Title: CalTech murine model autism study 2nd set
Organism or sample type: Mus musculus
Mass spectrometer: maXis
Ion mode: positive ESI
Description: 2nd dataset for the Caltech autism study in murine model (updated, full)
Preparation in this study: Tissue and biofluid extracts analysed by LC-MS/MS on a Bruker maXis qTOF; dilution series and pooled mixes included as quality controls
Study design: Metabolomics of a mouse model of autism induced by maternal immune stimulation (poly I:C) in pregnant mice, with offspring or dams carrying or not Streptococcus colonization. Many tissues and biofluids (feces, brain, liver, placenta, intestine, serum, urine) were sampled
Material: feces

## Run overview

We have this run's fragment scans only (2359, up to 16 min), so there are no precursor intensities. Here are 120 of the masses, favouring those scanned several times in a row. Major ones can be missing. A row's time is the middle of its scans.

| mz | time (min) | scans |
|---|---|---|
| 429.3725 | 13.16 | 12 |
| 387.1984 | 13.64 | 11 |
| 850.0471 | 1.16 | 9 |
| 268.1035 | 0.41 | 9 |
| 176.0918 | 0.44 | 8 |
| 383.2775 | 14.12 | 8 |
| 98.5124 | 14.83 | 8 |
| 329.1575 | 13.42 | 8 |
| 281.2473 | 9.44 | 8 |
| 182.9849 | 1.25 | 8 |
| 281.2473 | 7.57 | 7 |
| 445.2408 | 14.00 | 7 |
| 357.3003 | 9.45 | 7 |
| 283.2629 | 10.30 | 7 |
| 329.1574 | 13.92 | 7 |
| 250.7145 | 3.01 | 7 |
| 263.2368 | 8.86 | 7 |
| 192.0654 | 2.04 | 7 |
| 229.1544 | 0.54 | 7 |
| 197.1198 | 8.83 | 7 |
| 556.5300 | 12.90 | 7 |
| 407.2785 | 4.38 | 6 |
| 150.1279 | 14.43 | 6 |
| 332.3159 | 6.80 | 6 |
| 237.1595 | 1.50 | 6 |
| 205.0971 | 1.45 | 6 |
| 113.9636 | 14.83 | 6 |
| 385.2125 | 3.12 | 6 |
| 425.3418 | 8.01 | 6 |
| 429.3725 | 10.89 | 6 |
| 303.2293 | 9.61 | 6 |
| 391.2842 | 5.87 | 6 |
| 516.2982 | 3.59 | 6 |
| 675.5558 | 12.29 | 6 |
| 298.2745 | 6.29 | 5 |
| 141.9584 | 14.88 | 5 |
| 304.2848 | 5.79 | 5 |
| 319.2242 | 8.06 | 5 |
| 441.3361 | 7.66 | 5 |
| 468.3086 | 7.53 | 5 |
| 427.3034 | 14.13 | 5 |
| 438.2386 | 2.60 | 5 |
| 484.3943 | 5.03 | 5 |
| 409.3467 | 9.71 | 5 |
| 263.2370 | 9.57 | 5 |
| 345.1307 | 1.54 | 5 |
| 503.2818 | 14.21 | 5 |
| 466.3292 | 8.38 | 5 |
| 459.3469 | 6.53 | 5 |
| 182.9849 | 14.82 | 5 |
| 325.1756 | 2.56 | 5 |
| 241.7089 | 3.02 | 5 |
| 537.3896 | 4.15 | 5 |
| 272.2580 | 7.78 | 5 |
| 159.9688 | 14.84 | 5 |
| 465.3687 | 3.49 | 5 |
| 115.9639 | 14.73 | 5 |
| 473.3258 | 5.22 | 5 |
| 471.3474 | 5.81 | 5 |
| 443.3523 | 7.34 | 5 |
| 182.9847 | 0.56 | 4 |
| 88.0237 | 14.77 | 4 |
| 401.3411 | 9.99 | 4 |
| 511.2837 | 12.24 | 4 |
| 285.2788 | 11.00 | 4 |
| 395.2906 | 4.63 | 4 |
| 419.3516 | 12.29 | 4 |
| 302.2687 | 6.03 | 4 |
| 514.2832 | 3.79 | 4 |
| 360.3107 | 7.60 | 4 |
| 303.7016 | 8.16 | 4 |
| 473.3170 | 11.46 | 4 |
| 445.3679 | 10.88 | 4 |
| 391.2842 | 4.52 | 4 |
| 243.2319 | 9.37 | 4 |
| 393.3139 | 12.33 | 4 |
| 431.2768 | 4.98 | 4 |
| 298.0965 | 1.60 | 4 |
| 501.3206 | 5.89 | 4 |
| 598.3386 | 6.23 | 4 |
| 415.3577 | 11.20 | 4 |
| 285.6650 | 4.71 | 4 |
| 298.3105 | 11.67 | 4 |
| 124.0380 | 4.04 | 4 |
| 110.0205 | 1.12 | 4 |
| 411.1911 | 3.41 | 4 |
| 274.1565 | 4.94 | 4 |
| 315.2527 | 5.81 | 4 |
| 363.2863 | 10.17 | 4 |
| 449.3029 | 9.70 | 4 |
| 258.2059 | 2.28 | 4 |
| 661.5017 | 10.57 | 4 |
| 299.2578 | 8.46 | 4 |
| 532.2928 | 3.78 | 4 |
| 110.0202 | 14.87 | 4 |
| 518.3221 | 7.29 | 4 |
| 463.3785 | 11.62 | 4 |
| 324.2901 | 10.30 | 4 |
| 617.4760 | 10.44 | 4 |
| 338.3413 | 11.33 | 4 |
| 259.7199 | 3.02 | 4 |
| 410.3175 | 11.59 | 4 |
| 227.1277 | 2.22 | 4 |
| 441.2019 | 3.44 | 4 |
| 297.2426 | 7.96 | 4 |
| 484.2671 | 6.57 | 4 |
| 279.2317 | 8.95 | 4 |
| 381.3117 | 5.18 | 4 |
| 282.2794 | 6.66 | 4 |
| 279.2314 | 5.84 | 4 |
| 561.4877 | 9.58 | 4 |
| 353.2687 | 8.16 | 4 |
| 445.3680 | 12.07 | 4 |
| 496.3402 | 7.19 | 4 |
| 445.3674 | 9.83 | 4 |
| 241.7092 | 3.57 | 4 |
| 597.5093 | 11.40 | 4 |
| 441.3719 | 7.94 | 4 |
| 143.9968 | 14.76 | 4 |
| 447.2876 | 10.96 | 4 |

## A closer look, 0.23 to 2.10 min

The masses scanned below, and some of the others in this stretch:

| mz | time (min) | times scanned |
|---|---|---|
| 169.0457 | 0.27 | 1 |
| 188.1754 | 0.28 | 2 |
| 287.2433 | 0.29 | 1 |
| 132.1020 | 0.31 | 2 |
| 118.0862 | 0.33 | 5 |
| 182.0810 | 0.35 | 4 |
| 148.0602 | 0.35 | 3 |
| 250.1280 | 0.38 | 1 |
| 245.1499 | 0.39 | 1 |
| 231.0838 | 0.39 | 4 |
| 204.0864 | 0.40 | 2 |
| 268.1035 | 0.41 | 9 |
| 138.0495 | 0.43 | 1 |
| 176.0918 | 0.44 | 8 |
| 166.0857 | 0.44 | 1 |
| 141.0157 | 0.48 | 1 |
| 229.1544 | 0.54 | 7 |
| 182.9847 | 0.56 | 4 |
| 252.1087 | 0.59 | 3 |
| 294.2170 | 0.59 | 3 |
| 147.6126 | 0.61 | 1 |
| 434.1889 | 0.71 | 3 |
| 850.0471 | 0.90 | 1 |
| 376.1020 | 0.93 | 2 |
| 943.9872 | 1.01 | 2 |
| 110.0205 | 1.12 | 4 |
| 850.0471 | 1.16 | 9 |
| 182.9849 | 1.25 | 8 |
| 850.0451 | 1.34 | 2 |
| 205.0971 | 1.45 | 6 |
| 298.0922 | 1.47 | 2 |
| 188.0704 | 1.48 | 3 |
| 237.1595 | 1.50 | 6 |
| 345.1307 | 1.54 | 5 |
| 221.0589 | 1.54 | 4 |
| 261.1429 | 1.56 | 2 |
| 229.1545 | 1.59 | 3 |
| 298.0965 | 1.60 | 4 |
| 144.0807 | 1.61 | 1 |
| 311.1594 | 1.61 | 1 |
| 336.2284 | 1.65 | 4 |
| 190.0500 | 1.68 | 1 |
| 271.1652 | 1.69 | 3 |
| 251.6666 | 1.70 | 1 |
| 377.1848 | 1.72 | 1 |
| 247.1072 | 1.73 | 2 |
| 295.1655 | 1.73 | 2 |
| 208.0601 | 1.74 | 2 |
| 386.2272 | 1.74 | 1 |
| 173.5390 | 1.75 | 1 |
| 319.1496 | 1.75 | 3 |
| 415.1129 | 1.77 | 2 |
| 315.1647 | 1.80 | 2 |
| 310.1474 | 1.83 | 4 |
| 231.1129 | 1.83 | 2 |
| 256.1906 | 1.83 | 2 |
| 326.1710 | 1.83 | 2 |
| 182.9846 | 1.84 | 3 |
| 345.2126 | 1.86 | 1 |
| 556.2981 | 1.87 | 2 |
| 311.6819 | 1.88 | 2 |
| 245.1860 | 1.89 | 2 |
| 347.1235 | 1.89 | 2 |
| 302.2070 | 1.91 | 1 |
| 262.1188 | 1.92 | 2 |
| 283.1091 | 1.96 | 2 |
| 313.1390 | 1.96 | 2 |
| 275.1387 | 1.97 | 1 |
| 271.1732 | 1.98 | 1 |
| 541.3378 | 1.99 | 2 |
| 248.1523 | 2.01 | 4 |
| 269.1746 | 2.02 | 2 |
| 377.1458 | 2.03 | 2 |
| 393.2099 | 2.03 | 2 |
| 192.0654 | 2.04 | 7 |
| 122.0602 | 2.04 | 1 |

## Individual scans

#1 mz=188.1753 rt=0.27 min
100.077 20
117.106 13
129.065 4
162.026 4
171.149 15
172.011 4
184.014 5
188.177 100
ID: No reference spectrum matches. No formula scored well. Mass differences fit NH3 to 171.149. By mass alone: 171.149 C9H19N2O+.

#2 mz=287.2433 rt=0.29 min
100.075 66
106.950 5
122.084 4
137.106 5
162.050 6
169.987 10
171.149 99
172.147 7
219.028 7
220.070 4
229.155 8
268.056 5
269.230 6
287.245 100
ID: Tentatively N1,N12-Diacetylspermine, CC(=O)NCCCNCCCCNCCCNC(C)=O (C14H30N4O2, [M+H]+). This scan alone may not settle the call. Confidence 0.65.
Peak assignments:
  287.245 = precursor
  171.149 = C9H19N2O+
  100.075 = C5H10NO+
Candidates for C14H30N4O2 [M+H]+, with the chance of each:
  0.65 N1,N12-Diacetylspermine, CC(=O)NCCCNCCCCNCCCNC(C)=O
  0.35 not listed

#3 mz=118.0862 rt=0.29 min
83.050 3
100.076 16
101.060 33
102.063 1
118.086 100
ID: Ion formula C5H12NO2+; adduct and structure open. Confidence 1.00.
Peak assignments:
  118.086 = precursor
  101.060 = C5H9O2+ (loss of NH3)
  100.076 = C5H10NO+ (loss of H2O)
  83.050 = C5H7O+ (loss of H2O + NH3)

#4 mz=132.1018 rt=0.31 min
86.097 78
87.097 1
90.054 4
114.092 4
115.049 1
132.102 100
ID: Ion C6H14NO2+, likely [M+H]+ of C6H13NO2; structure open. Confidence 0.99. Likely class: Carboxylic acids and derivatives.
Peak assignments:
  132.102 = precursor
  114.092 = C6H12NO+ (loss of H2O)
  90.054 = C3H8NO2+ (loss of C3H6)
  86.097 = C5H12N+ (loss of CH2O2)
Candidates for C6H13NO2 [M+H]+, with the chance of each:
  0.10 2-(propylamino)propanoic acid, CCCNC(C)C(=O)O
  0.09 Leucine, CC(C)CC(N)C(=O)O
  0.81 not listed

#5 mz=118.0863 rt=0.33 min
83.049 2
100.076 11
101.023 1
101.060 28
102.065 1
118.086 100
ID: Ion formula C5H12NO2+; adduct and structure open. Confidence 1.00.
Peak assignments:
  118.086 = precursor
  101.060 = C5H9O2+ (loss of NH3)
  100.076 = C5H10NO+ (loss of H2O)
  83.049 = C5H7O+ (loss of H2O + NH3)

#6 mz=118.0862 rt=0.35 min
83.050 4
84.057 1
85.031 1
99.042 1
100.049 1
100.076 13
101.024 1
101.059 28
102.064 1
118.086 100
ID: Ion formula C5H12NO2+; adduct and structure open. Confidence 1.00.
Peak assignments:
  118.086 = precursor
  101.059 = C5H9O2+ (loss of NH3)
  100.076 = C5H10NO+ (loss of H2O)
  83.050 = C5H7O+ (loss of H2O + NH3)

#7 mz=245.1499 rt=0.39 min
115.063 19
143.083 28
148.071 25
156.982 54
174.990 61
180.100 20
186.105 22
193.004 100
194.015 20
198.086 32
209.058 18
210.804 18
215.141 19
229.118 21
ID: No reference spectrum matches. No formula scored well.

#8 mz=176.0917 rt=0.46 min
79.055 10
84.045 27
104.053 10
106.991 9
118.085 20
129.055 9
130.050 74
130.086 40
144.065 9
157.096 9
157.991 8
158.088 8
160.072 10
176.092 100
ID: Ion C7H14NO4+, likely [M+H]+ of C7H13NO4; structure open. Confidence 0.98. Likely class: Carboxylic acids and derivatives.
Peak assignments:
  176.092 = precursor
  144.065 = C6H10NO3+ (loss of CH4O)
  130.086 = C6H12NO2+ (loss of CH2O2)
  130.050 = C5H8NO3+ (loss of C2H6O)
  129.055 = C6H9O3+ (loss of CH5NO)
  84.045 = C4H6NO+ (loss of C3H8O3)
  79.055 = C6H7+
Candidates for C7H13NO4 [M+H]+, with the chance of each:
  0.34 Poly(gamma-ethyl L-glutamate), CCOC(=O)CCC(N)C(=O)O
  0.17 dimethyl 2-aminopentanedioate, COC(=O)CCC(N)C(=O)OC
  0.49 not listed

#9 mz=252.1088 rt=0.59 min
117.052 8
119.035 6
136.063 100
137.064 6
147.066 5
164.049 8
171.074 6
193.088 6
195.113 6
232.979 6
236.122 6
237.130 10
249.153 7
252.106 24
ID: Ion C10H14N5O3+, likely [M+H]+ of C10H13N5O3; structure open. Confidence 0.92.
Peak assignments:
  147.066 = C7H7N4+
  136.063 = C7H8N2O+•
  119.035 = C5H3N4+
Candidates for C10H13N5O3 [M+H]+, with the chance of each:
  0.26 cordycepin, Nc1ncnc2c1ncn2C1OC(CO)CC1O
  0.07 5'-deoxyadenosine, CC1OC(n2cnc3c(N)ncnc32)C(O)C1O
  0.05 Oxetanocin A, Nc1ncnc2c1ncn2C1OC(CO)C1CO
  0.05 Deoxyadenosine, Nc1ncnc2c1ncn2C1CC(O)C(CO)O1
  0.04 Nc1ncnc2c1ncn2C1OCC(CO)C1O
  0.53 not listed

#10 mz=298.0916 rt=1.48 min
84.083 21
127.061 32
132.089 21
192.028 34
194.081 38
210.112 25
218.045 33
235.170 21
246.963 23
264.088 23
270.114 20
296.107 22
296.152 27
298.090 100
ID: Ion formula probably C13H16NO7+.

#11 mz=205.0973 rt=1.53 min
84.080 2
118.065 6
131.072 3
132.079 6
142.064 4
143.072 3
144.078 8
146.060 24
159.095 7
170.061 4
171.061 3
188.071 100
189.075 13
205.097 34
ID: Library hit: Tryptophan; C11H12N2O2; [M+H]+; NC(Cc1c[nH]c2ccccc12)C(=O)O. Alternative with the same formula: O=C(O)CNCc1c[nH]c2ccccc12. Compound class: Indoles and derivatives.
Peak assignments:
  205.097 = precursor
  188.071 = C11H10NO2+ (loss of NH3)
  170.061 = C11H8NO+ (loss of H2O + NH3)
  146.060 = C9H8NO+ (loss of C2H5NO)
  118.065 = C8H8N+ (loss of C3H5NO2)

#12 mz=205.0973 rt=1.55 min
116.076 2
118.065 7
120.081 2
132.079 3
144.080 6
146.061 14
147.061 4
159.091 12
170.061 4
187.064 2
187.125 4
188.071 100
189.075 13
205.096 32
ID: Neutral formula C11H12N2O2 ([M+H]+); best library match Tryptophan, SMILES NC(Cc1c[nH]c2ccccc12)C(=O)O. The spectrum does not separate it from O=C(O)CNCc1c[nH]c2ccccc12. Compound class: Organoheterocyclic compounds / Indoles and derivatives.
Peak assignments:
  205.096 = precursor
  188.071 = C11H10NO2+ (loss of NH3)
  159.091 = C10H11N2+ (loss of CH2O2)
  146.061 = C9H8NO+ (loss of C2H5NO)
  144.080 = C10H10N+ (loss of CH3NO2)
  118.065 = C8H8N+ (loss of C3H5NO2)

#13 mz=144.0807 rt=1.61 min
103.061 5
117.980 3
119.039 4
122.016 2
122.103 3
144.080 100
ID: Ion formula probably C10H10N+.

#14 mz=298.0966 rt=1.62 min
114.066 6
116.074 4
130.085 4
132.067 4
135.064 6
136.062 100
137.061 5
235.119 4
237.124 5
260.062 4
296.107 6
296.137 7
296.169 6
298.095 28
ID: Ion C11H16N5O3S+, likely [M+H]+ of C11H15N5O3S; structure open. Confidence 0.90.
Peak assignments:
  298.095 = precursor
  235.119 = C11H15N4O2+ (loss of HNOS)
  137.061 = C8H9O2+
  136.062 = C5H6N5+
  114.066 = C4H8N3O+

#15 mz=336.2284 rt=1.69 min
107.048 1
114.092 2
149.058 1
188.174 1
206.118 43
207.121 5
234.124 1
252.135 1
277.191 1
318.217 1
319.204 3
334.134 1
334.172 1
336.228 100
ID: Ion C18H30N3O3+, likely [M+H]+ of C18H29N3O3; structure open. Confidence 0.97. Likely class: Phenols.
Peak assignments:
  336.228 = precursor
  206.118 = C12H16NO2+
  114.092 = C6H12NO+
Candidates for C18H29N3O3 [M+H]+, with the chance of each:
  0.22 CC(=O)NCCCCNCCCNC(=O)CCc1ccc(O)cc1 (in silico)
  0.78 not listed

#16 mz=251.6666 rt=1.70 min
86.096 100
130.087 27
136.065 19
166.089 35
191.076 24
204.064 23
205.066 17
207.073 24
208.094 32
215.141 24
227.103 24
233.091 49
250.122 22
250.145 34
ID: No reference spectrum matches. No formula scored well.

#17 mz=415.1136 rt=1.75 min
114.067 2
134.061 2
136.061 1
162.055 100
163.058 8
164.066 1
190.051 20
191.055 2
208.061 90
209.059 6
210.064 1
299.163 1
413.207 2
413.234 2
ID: Ion formula C20H19N2O8+; adduct and structure open. Confidence 0.98.
Peak assignments:
  209.059 = C14H9O2+
  208.061 = C10H10NO4+
  162.055 = C9H8NO2+

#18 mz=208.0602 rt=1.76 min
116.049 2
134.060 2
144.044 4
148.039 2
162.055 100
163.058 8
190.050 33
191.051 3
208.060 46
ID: Ion formula C10H10NO4+; adduct and structure open. Confidence 1.00.
Peak assignments:
  208.060 = precursor
  190.050 = C10H8NO3+ (loss of H2O)
  162.055 = C9H8NO2+ (loss of CH2O2)
  144.044 = C9H6NO+ (loss of CH2O2 + H2O)

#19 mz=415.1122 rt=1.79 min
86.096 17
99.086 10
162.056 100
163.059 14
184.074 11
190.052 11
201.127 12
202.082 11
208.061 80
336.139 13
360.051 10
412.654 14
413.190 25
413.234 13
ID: The ion at 208.061 would be the monomer if this is a proton-bound dimer. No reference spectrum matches. No formula scored well. By mass alone: 86.096 C5H12N+.

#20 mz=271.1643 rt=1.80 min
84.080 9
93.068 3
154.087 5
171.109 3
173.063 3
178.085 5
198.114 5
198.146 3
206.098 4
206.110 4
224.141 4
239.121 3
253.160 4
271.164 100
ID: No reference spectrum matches. No formula scored well. By mass alone: 154.087 C8H12NO2+.

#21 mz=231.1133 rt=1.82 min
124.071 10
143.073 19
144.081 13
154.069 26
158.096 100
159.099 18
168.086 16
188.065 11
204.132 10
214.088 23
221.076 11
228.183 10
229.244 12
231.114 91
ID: Ion formula C13H15N2O2+; adduct and structure open. Confidence 0.94.
Peak assignments:
  231.114 = precursor
  158.096 = C11H12N+ (loss of C2H3NO2)
  144.081 = C10H10N+ (loss of C3H5NO2)
  143.073 = C10H9N+•
Candidates for C13H14N2O2 [M+H]+, with the chance of each:
  0.43 Tetrahydroharman-3-carboxylic acid, CC1NC(C(=O)O)Cc2c1[nH]c1ccccc21
  0.57 not listed

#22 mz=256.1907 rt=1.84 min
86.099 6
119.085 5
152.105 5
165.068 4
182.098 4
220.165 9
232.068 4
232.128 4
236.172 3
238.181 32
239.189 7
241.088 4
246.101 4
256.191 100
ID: Ion formula C14H26NO3+; adduct and structure open. Confidence 0.93.
Peak assignments:
  256.191 = precursor
  238.181 = C14H24NO2+ (loss of H2O)
  119.085 = C9H11+

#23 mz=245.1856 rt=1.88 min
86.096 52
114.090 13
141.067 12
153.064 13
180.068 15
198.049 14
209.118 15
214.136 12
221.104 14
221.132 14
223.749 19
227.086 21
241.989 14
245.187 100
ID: Ion formula C12H25N2O3+; adduct and structure open. This scan alone may not settle the call.

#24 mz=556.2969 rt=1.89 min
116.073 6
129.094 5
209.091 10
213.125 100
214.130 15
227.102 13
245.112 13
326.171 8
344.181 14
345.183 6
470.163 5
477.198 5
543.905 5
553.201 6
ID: Ion formula C25H42N5O9+; adduct and structure open. This scan alone may not settle the call.

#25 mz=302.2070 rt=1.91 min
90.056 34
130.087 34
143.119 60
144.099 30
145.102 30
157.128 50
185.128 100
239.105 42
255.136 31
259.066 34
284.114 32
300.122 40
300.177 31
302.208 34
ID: Ion formula C14H28N3O4+; adduct and structure open. This scan alone may not settle the call. Some main peaks are unassigned, so the spectrum may be mixed.

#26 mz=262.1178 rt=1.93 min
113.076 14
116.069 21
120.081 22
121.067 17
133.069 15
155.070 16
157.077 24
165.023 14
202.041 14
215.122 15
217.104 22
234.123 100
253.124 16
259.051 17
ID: Tentatively Imazapyr, CC(C)C1(C)NC(c2ncccc2C(=O)O)=NC1=O (C13H15N3O3, [M+H]+).

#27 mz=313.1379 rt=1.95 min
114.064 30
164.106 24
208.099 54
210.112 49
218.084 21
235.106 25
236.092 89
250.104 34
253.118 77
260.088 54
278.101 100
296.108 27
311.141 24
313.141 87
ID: Ion formula probably C14H21N2O6+. This scan alone may not settle the call.

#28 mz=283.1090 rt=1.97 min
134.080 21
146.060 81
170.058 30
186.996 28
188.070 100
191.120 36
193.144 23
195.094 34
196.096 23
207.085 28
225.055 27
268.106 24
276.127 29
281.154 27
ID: Ion formula C16H15N2O3+; adduct and structure open. This scan alone may not settle the call.

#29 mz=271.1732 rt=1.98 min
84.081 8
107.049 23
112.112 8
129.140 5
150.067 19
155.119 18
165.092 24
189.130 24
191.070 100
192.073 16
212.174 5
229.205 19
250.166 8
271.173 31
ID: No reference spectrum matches. No formula scored well. By mass alone: 112.112 C7H14N+, 84.081 C5H10N+.

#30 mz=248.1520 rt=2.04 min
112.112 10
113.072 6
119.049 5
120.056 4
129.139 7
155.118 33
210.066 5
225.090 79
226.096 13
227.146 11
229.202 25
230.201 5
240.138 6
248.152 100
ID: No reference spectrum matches. No formula scored well. By mass alone: 155.118 C8H15N2O+, 120.056 C6H6N3+, 113.072 C5H9N2O+, 112.112 C7H14N+.

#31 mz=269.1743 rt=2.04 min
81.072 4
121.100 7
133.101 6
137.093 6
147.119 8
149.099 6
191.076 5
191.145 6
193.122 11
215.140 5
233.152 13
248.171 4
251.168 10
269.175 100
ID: Ion formula probably C15H25O4+.

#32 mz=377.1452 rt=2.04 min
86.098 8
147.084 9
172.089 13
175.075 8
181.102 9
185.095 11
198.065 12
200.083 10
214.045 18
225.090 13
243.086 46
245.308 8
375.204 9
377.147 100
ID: Tentatively Riboflavin, Cc1cc2nc3c(=O)[nH]c(=O)nc-3n(CC(O)C(O)C(O)CO)c2cc1C (C17H20N4O6, [M+H]+).

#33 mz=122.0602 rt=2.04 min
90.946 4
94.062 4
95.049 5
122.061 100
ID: Ion formula C7H8NO+; adduct and structure open.

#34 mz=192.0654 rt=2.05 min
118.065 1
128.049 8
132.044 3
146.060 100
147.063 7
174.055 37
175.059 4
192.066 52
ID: Ion formula C10H10NO3+; adduct and structure open. Confidence 1.00. Likely class: Indoles and derivatives.
Peak assignments:
  192.066 = precursor
  174.055 = C10H8NO2+ (loss of H2O)
  146.060 = C9H8NO+ (loss of CH2O2)
  128.049 = C9H6N+ (loss of CH2O2 + H2O)

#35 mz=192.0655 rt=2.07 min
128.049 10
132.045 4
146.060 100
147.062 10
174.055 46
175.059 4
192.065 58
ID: Ion formula C10H10NO3+; adduct and structure open. Confidence 1.00. Likely class: Indoles and derivatives.
Peak assignments:
  192.065 = precursor
  174.055 = C10H8NO2+ (loss of H2O)
  146.060 = C9H8NO+ (loss of CH2O2)
  128.049 = C9H6N+ (loss of CH2O2 + H2O)

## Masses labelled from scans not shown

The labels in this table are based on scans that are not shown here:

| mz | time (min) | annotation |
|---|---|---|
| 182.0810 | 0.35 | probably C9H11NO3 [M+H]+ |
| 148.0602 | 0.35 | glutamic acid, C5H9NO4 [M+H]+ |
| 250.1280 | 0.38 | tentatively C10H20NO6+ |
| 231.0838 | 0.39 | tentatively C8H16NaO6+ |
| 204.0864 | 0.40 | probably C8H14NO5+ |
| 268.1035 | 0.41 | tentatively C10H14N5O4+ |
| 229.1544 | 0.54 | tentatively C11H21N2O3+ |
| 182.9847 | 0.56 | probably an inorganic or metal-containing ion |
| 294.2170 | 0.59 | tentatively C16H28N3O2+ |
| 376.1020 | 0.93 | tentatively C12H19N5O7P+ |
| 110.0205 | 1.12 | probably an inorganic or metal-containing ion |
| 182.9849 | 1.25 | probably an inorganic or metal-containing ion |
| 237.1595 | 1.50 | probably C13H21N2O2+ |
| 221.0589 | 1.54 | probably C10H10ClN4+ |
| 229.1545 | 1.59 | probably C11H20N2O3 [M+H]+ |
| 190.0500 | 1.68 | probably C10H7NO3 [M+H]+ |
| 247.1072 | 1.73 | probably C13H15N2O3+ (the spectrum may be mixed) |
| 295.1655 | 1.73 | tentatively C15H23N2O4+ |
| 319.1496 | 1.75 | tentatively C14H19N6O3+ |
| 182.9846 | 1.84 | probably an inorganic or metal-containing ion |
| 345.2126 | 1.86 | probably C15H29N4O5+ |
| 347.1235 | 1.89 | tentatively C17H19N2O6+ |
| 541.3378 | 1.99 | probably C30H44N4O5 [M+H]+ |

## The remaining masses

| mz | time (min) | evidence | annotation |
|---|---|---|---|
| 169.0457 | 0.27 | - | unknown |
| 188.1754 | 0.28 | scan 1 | unknown |
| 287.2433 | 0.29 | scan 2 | tentatively N1,N12-Diacetylspermine, C14H30N4O2 [M+H]+ |
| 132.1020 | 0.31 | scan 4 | probably C6H13NO2 [M+H]+ |
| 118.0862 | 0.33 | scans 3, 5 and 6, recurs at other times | C5H12NO2+ (perhaps background, or a peak's tail) |
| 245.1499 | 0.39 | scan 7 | unknown |
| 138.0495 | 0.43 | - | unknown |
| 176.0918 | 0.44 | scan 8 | probably C7H13NO4 [M+H]+ |
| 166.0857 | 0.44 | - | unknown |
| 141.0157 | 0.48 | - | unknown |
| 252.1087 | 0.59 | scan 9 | probably C10H13N5O3 [M+H]+ |
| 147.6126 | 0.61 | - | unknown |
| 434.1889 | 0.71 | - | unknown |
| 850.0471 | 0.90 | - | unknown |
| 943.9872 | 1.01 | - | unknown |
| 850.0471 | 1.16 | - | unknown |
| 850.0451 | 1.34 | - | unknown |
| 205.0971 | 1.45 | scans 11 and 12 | putatively Tryptophan or an isomer, C11H12N2O2 [M+H]+ |
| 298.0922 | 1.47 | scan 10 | tentatively C13H16NO7+ |
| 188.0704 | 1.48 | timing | probably [M+H-NH3]+ of the molecule that gives 205.0971 (putatively Tryptophan or an isomer) |
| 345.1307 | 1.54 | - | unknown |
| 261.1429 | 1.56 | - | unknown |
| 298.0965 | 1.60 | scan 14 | probably C11H15N5O3S [M+H]+ |
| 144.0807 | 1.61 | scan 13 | tentatively C10H10N+ |
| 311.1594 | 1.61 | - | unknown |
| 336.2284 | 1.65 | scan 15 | probably C18H29N3O3 [M+H]+ |
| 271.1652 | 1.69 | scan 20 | unknown |
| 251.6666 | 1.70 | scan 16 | unknown |
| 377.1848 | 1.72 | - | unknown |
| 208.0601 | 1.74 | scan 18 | C10H10NO4+ |
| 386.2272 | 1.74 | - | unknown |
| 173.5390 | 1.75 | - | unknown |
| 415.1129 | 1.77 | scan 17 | C20H19N2O8+ |
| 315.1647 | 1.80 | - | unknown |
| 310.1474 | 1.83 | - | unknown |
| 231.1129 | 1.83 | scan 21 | C13H15N2O2+ |
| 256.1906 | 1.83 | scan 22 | C14H26NO3+ |
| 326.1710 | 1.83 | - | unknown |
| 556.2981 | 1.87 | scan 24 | probably C25H42N5O9+ |
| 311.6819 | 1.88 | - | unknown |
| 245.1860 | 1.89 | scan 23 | probably C12H25N2O3+ |
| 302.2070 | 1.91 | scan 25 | probably C14H28N3O4+ (the spectrum may be mixed) |
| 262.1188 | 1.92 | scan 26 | tentatively Imazapyr, C13H15N3O3 [M+H]+ |
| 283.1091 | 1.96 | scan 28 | probably C16H15N2O3+ |
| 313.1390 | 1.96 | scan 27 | tentatively C14H21N2O6+ |
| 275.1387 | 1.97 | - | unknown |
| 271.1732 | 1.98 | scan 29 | unknown |
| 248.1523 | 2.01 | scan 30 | unknown |
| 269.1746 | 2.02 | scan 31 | tentatively C15H25O4+ |
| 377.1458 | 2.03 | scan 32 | tentatively Riboflavin, C17H20N4O6 [M+H]+ |
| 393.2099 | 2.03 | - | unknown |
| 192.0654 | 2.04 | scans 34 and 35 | C10H10NO3+ |
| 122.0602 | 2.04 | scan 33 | probably C7H8NO+ |

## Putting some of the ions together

- At 1.45 min, 2 masses probably come from one molecule, putatively Tryptophan or an isomer (C11H12N2O2): 205.0971 [M+H]+ and 188.0704 [M+H-NH3]+.